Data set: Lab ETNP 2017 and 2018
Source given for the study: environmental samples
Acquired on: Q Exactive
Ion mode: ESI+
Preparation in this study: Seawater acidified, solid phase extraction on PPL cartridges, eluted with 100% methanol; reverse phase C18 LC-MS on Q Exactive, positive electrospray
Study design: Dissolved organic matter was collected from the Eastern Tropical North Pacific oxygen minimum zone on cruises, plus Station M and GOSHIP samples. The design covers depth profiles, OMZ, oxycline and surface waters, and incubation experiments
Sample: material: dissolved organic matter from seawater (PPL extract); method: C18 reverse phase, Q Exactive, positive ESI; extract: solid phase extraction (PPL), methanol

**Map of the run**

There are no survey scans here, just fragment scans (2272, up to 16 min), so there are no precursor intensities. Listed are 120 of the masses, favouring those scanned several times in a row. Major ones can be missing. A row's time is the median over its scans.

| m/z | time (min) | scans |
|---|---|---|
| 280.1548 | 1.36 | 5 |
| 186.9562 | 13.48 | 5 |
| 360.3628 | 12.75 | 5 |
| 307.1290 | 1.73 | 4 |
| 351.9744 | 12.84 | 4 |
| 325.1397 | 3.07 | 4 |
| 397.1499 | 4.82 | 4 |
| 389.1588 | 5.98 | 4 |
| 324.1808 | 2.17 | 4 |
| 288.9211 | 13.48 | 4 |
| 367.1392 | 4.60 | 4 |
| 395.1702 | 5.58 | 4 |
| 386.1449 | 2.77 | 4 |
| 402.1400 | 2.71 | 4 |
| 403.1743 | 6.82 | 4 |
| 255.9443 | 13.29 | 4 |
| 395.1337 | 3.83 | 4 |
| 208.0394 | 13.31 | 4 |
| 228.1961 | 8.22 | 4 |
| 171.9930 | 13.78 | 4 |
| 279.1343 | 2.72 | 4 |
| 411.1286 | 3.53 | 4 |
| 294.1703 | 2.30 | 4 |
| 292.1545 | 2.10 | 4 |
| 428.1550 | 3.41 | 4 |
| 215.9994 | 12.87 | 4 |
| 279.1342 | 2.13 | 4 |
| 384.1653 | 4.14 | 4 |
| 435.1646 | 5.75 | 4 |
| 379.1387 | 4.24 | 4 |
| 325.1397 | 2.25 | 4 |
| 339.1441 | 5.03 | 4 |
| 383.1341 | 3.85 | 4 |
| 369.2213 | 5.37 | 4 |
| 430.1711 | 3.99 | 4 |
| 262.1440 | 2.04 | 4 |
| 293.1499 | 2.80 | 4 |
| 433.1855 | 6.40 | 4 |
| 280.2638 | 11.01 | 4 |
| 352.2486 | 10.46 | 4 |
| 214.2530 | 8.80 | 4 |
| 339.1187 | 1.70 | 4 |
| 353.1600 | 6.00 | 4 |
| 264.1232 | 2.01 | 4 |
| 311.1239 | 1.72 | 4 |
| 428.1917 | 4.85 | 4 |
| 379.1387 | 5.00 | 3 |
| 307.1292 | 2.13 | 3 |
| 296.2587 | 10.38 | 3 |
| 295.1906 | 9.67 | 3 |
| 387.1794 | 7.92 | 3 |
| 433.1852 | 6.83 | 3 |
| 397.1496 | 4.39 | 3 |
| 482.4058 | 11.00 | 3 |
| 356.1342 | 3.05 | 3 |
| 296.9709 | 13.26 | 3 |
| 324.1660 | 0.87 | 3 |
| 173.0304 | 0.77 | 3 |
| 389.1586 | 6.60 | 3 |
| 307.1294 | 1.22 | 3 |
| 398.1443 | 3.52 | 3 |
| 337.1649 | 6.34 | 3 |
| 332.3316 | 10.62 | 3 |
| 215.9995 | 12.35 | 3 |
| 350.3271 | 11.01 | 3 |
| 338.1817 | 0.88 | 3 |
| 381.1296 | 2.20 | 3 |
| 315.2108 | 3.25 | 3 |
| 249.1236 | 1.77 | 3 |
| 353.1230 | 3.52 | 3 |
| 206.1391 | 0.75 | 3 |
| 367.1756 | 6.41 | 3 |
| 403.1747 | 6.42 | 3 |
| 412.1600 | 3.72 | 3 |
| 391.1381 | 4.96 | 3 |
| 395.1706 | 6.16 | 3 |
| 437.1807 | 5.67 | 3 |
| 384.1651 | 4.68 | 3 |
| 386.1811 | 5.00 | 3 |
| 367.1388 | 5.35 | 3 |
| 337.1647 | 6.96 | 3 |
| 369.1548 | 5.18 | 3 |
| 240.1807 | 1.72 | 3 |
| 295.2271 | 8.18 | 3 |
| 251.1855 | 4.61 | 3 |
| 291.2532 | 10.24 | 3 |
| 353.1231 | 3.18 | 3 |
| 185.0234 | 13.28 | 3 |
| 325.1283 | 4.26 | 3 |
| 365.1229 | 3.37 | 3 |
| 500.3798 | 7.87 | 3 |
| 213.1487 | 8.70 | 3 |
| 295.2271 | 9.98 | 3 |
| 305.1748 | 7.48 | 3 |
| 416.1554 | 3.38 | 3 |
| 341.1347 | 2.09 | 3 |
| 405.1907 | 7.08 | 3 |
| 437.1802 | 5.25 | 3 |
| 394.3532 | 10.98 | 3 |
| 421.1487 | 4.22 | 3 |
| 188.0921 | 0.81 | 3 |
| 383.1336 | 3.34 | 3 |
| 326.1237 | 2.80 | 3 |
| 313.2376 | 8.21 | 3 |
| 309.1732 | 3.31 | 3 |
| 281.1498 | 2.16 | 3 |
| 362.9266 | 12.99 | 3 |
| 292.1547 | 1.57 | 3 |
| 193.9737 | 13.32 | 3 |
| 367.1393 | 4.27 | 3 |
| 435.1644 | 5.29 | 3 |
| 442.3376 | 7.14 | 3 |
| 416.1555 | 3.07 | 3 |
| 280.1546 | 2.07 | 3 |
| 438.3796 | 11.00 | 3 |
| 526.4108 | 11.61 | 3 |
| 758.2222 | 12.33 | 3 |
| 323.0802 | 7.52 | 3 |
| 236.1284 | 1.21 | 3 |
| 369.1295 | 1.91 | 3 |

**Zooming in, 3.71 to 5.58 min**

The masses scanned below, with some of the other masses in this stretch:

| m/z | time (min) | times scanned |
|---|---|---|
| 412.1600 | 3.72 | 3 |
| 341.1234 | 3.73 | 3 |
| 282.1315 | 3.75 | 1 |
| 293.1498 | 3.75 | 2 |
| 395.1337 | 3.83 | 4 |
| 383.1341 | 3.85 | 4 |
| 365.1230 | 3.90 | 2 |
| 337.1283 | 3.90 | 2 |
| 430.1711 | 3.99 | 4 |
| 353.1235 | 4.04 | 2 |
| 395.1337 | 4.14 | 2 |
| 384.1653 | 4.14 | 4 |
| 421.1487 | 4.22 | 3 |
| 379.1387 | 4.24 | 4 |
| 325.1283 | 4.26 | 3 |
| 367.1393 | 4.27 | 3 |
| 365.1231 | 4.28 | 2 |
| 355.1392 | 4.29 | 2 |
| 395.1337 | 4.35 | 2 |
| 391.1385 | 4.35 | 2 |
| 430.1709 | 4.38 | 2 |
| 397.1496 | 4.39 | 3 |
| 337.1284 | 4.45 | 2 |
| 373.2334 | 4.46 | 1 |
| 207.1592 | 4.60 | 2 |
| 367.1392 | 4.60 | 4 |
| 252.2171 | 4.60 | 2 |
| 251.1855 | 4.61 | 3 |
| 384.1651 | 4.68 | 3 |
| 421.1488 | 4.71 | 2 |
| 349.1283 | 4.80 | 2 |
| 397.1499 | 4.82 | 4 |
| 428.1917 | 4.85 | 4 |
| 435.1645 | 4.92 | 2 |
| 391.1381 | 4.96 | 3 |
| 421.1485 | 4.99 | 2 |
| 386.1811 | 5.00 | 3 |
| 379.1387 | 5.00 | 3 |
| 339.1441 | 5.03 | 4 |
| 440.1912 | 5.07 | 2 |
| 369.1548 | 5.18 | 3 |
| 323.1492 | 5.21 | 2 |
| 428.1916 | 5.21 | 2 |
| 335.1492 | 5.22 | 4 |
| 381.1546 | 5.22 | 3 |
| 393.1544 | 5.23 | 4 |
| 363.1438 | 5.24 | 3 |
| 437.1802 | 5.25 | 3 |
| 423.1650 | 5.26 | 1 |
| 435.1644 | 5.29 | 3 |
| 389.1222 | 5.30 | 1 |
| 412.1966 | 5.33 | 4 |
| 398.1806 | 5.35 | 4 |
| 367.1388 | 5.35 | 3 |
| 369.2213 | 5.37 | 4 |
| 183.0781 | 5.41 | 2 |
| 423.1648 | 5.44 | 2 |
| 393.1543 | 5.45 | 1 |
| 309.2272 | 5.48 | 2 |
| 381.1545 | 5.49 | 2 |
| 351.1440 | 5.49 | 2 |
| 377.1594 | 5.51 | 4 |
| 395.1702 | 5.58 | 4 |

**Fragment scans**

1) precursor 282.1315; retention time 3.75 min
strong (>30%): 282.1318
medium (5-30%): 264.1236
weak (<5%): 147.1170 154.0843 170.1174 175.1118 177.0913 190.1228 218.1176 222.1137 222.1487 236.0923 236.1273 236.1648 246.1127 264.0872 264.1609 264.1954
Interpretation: Ion formula C12H21NNaO5+; adduct and structure open. This ion alone may not settle the call.

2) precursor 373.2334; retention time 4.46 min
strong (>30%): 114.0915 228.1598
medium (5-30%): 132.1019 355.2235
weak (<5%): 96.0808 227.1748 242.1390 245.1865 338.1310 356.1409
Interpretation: Likely formula C18H32N2O6 ([M+H]+, ion C18H33N2O6+). (p = 0.97).
Fragment ions: 355.2235 = C18H31N2O5+ | 242.1390 = C12H20NO4+ | 228.1598 = C12H22NO3+ | 132.1019 = C6H14NO2+ | 114.0915 = C6H12NO+
Structure candidates for C18H32N2O6 [M+H]+, most likely first: 0.16 O=C(O)CCCCCNC(=O)CCCCCNC(=O)CCCCC(=O)O (in silico) | 0.05 O=C(O)CCCCCNC(=O)CCCCC(=O)NCCCCCC(=O)O | 0.79 something else

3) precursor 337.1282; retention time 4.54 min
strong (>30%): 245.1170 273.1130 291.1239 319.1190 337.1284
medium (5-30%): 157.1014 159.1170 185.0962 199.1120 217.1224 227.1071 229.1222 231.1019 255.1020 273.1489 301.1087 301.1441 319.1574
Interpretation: Ion formula C17H21O7+; adduct and structure open. (p = 0.98).
Fragment ions: 337.1284 = precursor | 319.1190 = C17H19O6+ | 291.1239 = C16H19O5+ | 273.1130 = C16H17O4+ | 255.1020 = C16H15O3+ | 245.1170 = C15H17O3+ | 231.1019 = C14H15O3+ | 229.1222 = C15H17O2+ | 227.1071 = C15H15O2+ | 217.1224 = C14H17O2+ | 199.1120 = C14H15O+ | 185.0962 = C13H13O+ | 159.1170 = C12H15+ | 157.1014 = C12H13+

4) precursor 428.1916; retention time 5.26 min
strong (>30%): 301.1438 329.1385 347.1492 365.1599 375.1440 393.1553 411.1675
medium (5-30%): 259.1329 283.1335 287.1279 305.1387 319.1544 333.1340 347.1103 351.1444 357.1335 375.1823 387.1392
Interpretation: Likely formula C20H26O9 ([M+NH4]+, ion C20H30NO9+). (p = 0.96).
Fragment ions: 393.1553 = C20H25O8+ | 375.1440 = C20H23O7+ | 365.1599 = C19H25O7+ | 357.1335 = C20H21O6+ | 351.1444 = C18H23O7+ | 347.1492 = C19H23O6+ | 333.1340 = C18H21O6+ | 329.1385 = C19H21O5+ | 319.1544 = C18H23O5+ | 305.1387 = C17H21O5+ | 301.1438 = C18H21O4+ | 287.1279 = C17H19O4+ | 283.1335 = C18H19O3+ | 259.1329 = C16H19O3+

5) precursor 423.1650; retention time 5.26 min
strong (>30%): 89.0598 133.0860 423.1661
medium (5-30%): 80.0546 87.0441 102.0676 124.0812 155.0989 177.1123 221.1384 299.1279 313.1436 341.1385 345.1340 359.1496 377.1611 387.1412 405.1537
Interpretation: Ion formula probably C21H27O9+. (p = 0.74).
Fragment ions: 423.1661 = precursor | 405.1537 = C21H25O8+ | 377.1611 = C20H25O7+ | 359.1496 = C20H23O6+ | 345.1340 = C19H21O6+ | 341.1385 = C20H21O5+ | 313.1436 = C19H21O4+ | 299.1279 = C18H19O4+ | 221.1384 = C10H21O5+ | 177.1123 = C8H17O4+ | 133.0860 = C6H13O3+ | 89.0598 = C4H9O2+ | 87.0441 = C4H7O2+

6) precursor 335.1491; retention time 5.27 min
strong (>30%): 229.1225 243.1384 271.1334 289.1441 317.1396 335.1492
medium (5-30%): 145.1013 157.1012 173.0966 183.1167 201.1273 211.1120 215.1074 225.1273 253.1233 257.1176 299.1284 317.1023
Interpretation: Ion formula C18H23O6+; adduct and structure open. (p = 1.00).
Fragment ions: 335.1492 = precursor | 317.1396 = C18H21O5+ | 299.1284 = C18H19O4+ | 289.1441 = C17H21O4+ | 271.1334 = C17H19O3+ | 257.1176 = C16H17O3+ | 253.1233 = C17H17O2+ | 243.1384 = C16H19O2+ | 229.1225 = C15H17O2+ | 225.1273 = C16H17O+ | 215.1074 = C14H15O2+ | 211.1120 = C15H15O+ | 201.1273 = C14H17O+ | 183.1167 = C14H15+ | 173.0966 = C12H13O+ | 157.1012 = C12H13+ | 145.1013 = C11H13+

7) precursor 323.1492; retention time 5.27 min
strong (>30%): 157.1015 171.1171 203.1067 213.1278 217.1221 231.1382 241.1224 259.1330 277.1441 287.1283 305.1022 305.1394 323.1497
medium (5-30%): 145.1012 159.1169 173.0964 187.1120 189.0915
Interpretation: Likely formula C17H22O6 ([M+H]+, ion C17H23O6+). (p = 0.90).
Fragment ions: 323.1497 = precursor | 305.1394 = C17H21O5+ | 287.1283 = C17H19O4+ | 277.1441 = C16H21O4+ | 259.1330 = C16H19O3+ | 241.1224 = C16H17O2+ | 231.1382 = C15H19O2+ | 217.1221 = C14H17O2+ | 213.1278 = C15H17O+ | 203.1067 = C13H15O2+ | 189.0915 = C12H13O2+ | 187.1120 = C13H15O+ | 173.0964 = C12H13O+ | 171.1171 = C13H15+ | 159.1169 = C12H15+ | 157.1015 = C12H13+ | 145.1012 = C11H13+

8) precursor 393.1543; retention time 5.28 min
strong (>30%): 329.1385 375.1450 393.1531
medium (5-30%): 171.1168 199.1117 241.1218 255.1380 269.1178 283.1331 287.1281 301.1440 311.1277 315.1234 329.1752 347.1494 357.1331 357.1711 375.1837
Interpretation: Ion formula C20H25O8+; adduct and structure open. (p = 1.00).
Fragment ions: 393.1531 = precursor | 375.1450 = C20H23O7+ | 357.1331 = C20H21O6+ | 347.1494 = C19H23O6+ | 329.1385 = C19H21O5+ | 315.1234 = C18H19O5+ | 311.1277 = C19H19O4+ | 301.1440 = C18H21O4+ | 287.1281 = C17H19O4+ | 283.1331 = C18H19O3+ | 269.1178 = C17H17O3+ | 255.1380 = C17H19O2+ | 241.1218 = C16H17O2+ | 199.1117 = C14H15O+ | 171.1168 = C13H15+

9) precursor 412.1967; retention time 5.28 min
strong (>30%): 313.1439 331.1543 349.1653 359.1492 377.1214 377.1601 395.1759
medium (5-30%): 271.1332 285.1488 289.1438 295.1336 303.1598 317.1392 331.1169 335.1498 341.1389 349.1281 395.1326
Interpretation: Likely formula C20H26O8 ([M+NH4]+, ion C20H30NO8+). (p = 0.96).
Fragment ions: 377.1601 = C20H25O7+ | 359.1492 = C20H23O6+ | 349.1653 = C19H25O6+ | 349.1281 = C18H21O7+ | 341.1389 = C20H21O5+ | 335.1498 = C18H23O6+ | 331.1543 = C19H23O5+ | 317.1392 = C18H21O5+ | 313.1439 = C19H21O4+ | 303.1598 = C18H23O4+ | 295.1336 = C19H19O3+ | 289.1438 = C17H21O4+ | 285.1488 = C18H21O3+ | 271.1332 = C17H19O3+

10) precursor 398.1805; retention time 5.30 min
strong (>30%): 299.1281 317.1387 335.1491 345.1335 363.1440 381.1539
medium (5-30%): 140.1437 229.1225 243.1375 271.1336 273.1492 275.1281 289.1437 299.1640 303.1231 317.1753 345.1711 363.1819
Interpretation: Likely formula C19H24O8 ([M+NH4]+, ion C19H28NO8+). (p = 0.98).
Fragment ions: 381.1539 = C19H25O8+ | 363.1440 = C19H23O7+ | 345.1335 = C19H21O6+ | 335.1491 = C18H23O6+ | 317.1387 = C18H21O5+ | 303.1231 = C17H19O5+ | 299.1281 = C18H19O4+ | 289.1437 = C17H21O4+ | 275.1281 = C16H19O4+ | 273.1492 = C17H21O3+ | 271.1336 = C17H19O3+ | 243.1375 = C16H19O2+ | 229.1225 = C15H17O2+

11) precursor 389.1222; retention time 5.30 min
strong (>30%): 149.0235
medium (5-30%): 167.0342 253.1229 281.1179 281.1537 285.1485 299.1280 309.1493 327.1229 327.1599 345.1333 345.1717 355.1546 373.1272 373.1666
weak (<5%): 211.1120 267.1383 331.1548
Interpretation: Tentative formulas, best first: C20H21O8+, score 0.16. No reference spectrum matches.

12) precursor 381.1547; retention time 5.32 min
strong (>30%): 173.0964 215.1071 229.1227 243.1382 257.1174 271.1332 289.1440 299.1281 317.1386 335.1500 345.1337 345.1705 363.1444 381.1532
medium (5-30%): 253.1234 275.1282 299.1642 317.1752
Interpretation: Ion formula C19H25O8+; adduct and structure open. (p = 1.00).
Fragment ions: 381.1532 = precursor | 363.1444 = C19H23O7+ | 345.1337 = C19H21O6+ | 335.1500 = C18H23O6+ | 317.1386 = C18H21O5+ | 299.1281 = C18H19O4+ | 289.1440 = C17H21O4+ | 275.1282 = C16H19O4+ | 271.1332 = C17H19O3+ | 257.1174 = C16H17O3+ | 253.1234 = C17H17O2+ | 243.1382 = C16H19O2+ | 229.1227 = C15H17O2+ | 215.1071 = C14H15O2+ | 173.0964 = C12H13O+

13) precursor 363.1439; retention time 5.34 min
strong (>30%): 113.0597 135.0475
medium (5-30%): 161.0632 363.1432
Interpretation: Ion formula C19H23O7+; adduct and structure open. Possibly formed in the source. (p = 0.98).
Fragment ions: 363.1432 = precursor | 113.0597 = C6H9O2+

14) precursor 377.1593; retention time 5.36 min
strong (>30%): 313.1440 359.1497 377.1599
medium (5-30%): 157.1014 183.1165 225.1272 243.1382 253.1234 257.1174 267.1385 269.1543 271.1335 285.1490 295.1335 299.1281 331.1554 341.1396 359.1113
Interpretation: Ion formula C20H25O7+; adduct and structure open. (p = 1.00).
Fragment ions: 377.1599 = precursor | 359.1497 = C20H23O6+ | 341.1396 = C20H21O5+ | 331.1554 = C19H23O5+ | 313.1440 = C19H21O4+ | 299.1281 = C18H19O4+ | 295.1335 = C19H19O3+ | 285.1490 = C18H21O3+ | 271.1335 = C17H19O3+ | 269.1543 = C18H21O2+ | 267.1385 = C18H19O2+ | 257.1174 = C16H17O3+ | 253.1234 = C17H17O2+ | 243.1382 = C16H19O2+ | 225.1272 = C16H17O+ | 183.1165 = C14H15+ | 157.1014 = C12H13+

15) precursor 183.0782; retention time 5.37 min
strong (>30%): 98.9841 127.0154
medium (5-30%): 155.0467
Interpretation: C6H15O4P, seen as [M+H]+; assigned to Triethyl phosphate, CCOP(=O)(OCC)OCC. (p = 0.98).
Fragment ions: 155.0467 = C4H12O4P+ | 127.0154 = C2H8O4P+ | 98.9841 = H4O4P+
Structure candidates for C6H15O4P [M+H]+, most likely first: 0.98 Triethyl phosphate, CCOP(=O)(OCC)OCC | 0.02 something else

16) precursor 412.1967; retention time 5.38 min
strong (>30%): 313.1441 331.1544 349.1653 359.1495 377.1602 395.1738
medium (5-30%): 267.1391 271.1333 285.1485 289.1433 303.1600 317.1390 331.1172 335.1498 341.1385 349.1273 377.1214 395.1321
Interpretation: Likely formula C20H26O8 ([M+NH4]+, ion C20H30NO8+). (p = 0.95).
Fragment ions: 377.1602 = C20H25O7+ | 359.1495 = C20H23O6+ | 349.1653 = C19H25O6+ | 341.1385 = C20H21O5+ | 335.1498 = C18H23O6+ | 331.1544 = C19H23O5+ | 331.1172 = C18H19O6+ | 317.1390 = C18H21O5+ | 313.1441 = C19H21O4+ | 303.1600 = C18H23O4+ | 289.1433 = C17H21O4+ | 285.1485 = C18H21O3+ | 271.1333 = C17H19O3+ | 267.1391 = C18H19O2+

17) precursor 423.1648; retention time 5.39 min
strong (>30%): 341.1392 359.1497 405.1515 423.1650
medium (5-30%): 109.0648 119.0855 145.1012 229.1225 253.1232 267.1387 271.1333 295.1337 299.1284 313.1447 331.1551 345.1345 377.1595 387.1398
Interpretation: Likely formula C21H26O9 ([M+H]+, ion C21H27O9+). (p = 0.92).
Fragment ions: 423.1650 = precursor | 377.1595 = C20H25O7+ | 359.1497 = C20H23O6+ | 345.1345 = C19H21O6+ | 341.1392 = C20H21O5+ | 331.1551 = C19H23O5+ | 313.1447 = C19H21O4+ | 299.1284 = C18H19O4+ | 295.1337 = C19H19O3+ | 271.1333 = C17H19O3+ | 267.1387 = C18H19O2+ | 253.1232 = C17H17O2+ | 229.1225 = C15H17O2+ | 145.1012 = C11H13+ | 119.0855 = C9H11+ | 109.0648 = C7H9O+

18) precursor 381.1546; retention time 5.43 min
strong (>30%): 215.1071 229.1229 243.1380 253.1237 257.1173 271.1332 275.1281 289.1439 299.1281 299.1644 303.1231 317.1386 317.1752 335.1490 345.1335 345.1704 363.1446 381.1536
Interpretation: Ion formula C19H25O8+; adduct and structure open. (p = 1.00).
Fragment ions: 381.1536 = precursor | 363.1446 = C19H23O7+ | 345.1335 = C19H21O6+ | 335.1490 = C18H23O6+ | 317.1386 = C18H21O5+ | 303.1231 = C17H19O5+ | 299.1281 = C18H19O4+ | 289.1439 = C17H21O4+ | 275.1281 = C16H19O4+ | 271.1332 = C17H19O3+ | 257.1173 = C16H17O3+ | 243.1380 = C16H19O2+ | 229.1229 = C15H17O2+ | 215.1071 = C14H15O2+

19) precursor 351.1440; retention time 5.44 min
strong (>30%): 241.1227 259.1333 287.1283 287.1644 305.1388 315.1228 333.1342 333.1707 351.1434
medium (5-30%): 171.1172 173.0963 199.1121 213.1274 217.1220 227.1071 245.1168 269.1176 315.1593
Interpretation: Likely formula C18H22O7 ([M+H]+, ion C18H23O7+). (p = 0.95).
Fragment ions: 351.1434 = precursor | 333.1342 = C18H21O6+ | 315.1228 = C18H19O5+ | 305.1388 = C17H21O5+ | 287.1283 = C17H19O4+ | 269.1176 = C17H17O3+ | 259.1333 = C16H19O3+ | 245.1168 = C15H17O3+ | 241.1227 = C16H17O2+ | 227.1071 = C15H15O2+ | 217.1220 = C14H17O2+ | 213.1274 = C15H17O+ | 199.1121 = C14H15O+ | 173.0963 = C12H13O+ | 171.1172 = C13H15+

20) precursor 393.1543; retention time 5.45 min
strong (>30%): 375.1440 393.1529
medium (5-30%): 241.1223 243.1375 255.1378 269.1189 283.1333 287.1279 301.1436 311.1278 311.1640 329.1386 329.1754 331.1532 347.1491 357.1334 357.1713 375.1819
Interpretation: Ion formula C20H25O8+; adduct and structure open. (p = 1.00).
Fragment ions: 393.1529 = precursor | 375.1440 = C20H23O7+ | 357.1334 = C20H21O6+ | 347.1491 = C19H23O6+ | 329.1386 = C19H21O5+ | 311.1278 = C19H19O4+ | 301.1436 = C18H21O4+ | 287.1279 = C17H19O4+ | 283.1333 = C18H19O3+ | 255.1378 = C17H19O2+ | 243.1375 = C16H19O2+ | 241.1223 = C16H17O2+

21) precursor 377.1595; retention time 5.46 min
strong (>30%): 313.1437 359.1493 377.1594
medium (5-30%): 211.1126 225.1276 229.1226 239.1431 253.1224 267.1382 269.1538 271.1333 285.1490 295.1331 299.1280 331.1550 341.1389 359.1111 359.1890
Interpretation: Ion formula C20H25O7+; adduct and structure open. (p = 1.00).
Fragment ions: 377.1594 = precursor | 359.1493 = C20H23O6+ | 341.1389 = C20H21O5+ | 331.1550 = C19H23O5+ | 313.1437 = C19H21O4+ | 299.1280 = C18H19O4+ | 295.1331 = C19H19O3+ | 285.1490 = C18H21O3+ | 271.1333 = C17H19O3+ | 269.1538 = C18H21O2+ | 267.1382 = C18H19O2+ | 253.1224 = C17H17O2+ | 239.1431 = C17H19O+ | 229.1226 = C15H17O2+ | 225.1276 = C16H17O+ | 211.1126 = C15H15O+

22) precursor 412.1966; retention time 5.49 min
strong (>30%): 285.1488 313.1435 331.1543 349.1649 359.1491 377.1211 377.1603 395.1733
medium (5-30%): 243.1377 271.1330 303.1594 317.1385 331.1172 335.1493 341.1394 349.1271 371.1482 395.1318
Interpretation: Likely formula C20H26O8 ([M+NH4]+, ion C20H30NO8+). (p = 0.97).
Fragment ions: 377.1603 = C20H25O7+ | 359.1491 = C20H23O6+ | 349.1649 = C19H25O6+ | 341.1394 = C20H21O5+ | 335.1493 = C18H23O6+ | 331.1543 = C19H23O5+ | 331.1172 = C18H19O6+ | 317.1385 = C18H21O5+ | 313.1435 = C19H21O4+ | 303.1594 = C18H23O4+ | 285.1488 = C18H21O3+ | 271.1330 = C17H19O3+ | 243.1377 = C16H19O2+

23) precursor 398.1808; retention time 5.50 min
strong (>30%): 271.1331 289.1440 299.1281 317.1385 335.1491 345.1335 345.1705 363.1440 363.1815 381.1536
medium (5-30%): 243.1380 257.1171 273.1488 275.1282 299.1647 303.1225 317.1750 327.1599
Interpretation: Likely formula C19H24O8 ([M+NH4]+, ion C19H28NO8+). (p = 0.98).
Fragment ions: 381.1536 = C19H25O8+ | 363.1440 = C19H23O7+ | 345.1335 = C19H21O6+ | 335.1491 = C18H23O6+ | 317.1385 = C18H21O5+ | 303.1225 = C17H19O5+ | 299.1281 = C18H19O4+ | 289.1440 = C17H21O4+ | 275.1282 = C16H19O4+ | 273.1488 = C17H21O3+ | 271.1331 = C17H19O3+ | 257.1171 = C16H17O3+ | 243.1380 = C16H19O2+

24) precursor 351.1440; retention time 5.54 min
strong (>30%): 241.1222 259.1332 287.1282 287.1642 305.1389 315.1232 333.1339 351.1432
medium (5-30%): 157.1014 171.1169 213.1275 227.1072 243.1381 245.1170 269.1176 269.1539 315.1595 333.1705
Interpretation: Ion formula C18H23O7+; adduct and structure open. (p = 1.00).
Fragment ions: 351.1432 = precursor | 333.1339 = C18H21O6+ | 315.1232 = C18H19O5+ | 305.1389 = C17H21O5+ | 287.1282 = C17H19O4+ | 269.1176 = C17H17O3+ | 259.1332 = C16H19O3+ | 245.1170 = C15H17O3+ | 243.1381 = C16H19O2+ | 241.1222 = C16H17O2+ | 227.1072 = C15H15O2+ | 213.1275 = C15H17O+ | 171.1169 = C13H15+ | 157.1014 = C12H13+

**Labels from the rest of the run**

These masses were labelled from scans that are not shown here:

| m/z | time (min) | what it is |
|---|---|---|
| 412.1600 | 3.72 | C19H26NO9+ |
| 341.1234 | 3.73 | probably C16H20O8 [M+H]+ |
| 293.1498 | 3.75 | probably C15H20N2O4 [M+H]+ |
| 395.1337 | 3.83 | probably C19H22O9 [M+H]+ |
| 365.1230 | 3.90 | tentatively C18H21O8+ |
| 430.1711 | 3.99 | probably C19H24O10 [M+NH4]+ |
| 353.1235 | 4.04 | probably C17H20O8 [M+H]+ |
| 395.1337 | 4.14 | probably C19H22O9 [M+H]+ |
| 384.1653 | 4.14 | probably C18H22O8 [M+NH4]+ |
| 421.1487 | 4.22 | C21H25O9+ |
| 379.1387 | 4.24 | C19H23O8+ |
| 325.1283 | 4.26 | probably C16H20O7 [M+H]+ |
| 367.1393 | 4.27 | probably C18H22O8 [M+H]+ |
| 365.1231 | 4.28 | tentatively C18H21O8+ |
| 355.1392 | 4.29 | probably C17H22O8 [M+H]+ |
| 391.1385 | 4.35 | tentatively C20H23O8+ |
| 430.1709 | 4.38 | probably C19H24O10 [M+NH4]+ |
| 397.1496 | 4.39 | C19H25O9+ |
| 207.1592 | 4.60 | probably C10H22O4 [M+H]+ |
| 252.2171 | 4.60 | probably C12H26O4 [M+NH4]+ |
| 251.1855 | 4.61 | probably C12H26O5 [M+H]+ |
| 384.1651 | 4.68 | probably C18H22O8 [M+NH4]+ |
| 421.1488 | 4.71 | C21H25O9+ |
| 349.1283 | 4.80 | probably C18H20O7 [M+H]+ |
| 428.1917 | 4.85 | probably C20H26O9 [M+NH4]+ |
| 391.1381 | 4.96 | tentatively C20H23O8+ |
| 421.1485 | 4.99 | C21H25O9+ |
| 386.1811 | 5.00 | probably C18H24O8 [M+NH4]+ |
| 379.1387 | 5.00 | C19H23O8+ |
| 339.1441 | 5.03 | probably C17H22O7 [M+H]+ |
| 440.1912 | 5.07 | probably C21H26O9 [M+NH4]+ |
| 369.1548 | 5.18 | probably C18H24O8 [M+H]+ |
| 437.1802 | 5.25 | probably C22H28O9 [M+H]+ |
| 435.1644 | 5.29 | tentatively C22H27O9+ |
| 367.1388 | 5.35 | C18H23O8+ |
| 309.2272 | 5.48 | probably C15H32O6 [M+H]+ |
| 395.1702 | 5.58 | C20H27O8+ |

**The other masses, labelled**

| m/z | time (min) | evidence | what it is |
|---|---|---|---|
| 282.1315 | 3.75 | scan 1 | probably C12H21NNaO5+ |
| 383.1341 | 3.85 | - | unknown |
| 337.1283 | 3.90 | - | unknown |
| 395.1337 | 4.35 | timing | probably [M+H-H2O]+ of the molecule that gives 430.1709 (C19H24O10) |
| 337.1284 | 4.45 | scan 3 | C17H21O7+ |
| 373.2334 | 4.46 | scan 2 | probably C18H32N2O6 [M+H]+ |
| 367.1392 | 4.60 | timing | probably [M+H]+ of the molecule that gives 384.1651 (C18H22O8) |
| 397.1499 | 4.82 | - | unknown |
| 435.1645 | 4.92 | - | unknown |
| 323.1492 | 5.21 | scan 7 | probably C17H22O6 [M+H]+ |
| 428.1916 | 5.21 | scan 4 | probably C20H26O9 [M+NH4]+ |
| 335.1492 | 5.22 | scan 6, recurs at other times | C18H23O6+ (perhaps background, or a peak's tail) |
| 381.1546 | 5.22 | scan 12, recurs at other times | C19H25O8+ (perhaps background, or a peak's tail) |
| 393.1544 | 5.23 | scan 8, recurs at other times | C20H25O8+ (perhaps background, or a peak's tail) |
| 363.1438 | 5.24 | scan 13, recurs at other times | C19H23O7+ (perhaps background, or a peak's tail) |
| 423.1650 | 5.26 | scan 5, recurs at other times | tentatively C21H27O9+ (perhaps background, or a peak's tail) |
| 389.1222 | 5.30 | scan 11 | unknown |
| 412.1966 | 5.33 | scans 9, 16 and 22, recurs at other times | probably C20H26O8 [M+NH4]+ (perhaps background, or a peak's tail) |
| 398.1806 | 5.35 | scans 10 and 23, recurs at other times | probably C19H24O8 [M+NH4]+ (perhaps background, or a peak's tail) |
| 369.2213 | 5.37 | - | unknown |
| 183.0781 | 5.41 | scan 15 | Triethyl phosphate, C6H15O4P [M+H]+, usually a lab contaminant |
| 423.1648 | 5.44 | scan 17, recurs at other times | probably C21H26O9 [M+H]+ (perhaps background, or a peak's tail) |
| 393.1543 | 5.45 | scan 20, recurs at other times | C20H25O8+ (perhaps background, or a peak's tail) |
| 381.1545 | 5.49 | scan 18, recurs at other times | C19H25O8+ (perhaps background, or a peak's tail) |
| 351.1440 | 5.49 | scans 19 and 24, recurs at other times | probably C18H22O7 [M+H]+ (perhaps background, or a peak's tail) |
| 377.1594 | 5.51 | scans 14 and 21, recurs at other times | C20H25O7+ (perhaps background, or a peak's tail) |

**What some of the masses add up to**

- At 4.38 min, 2 masses probably come from one molecule, C19H24O10: 430.1709 [M+NH4]+ and 395.1337 [M+H-H2O]+.
- At 4.68 min, 2 masses probably come from one molecule, C18H22O8: 384.1651 [M+NH4]+ and 367.1392 [M+H]+.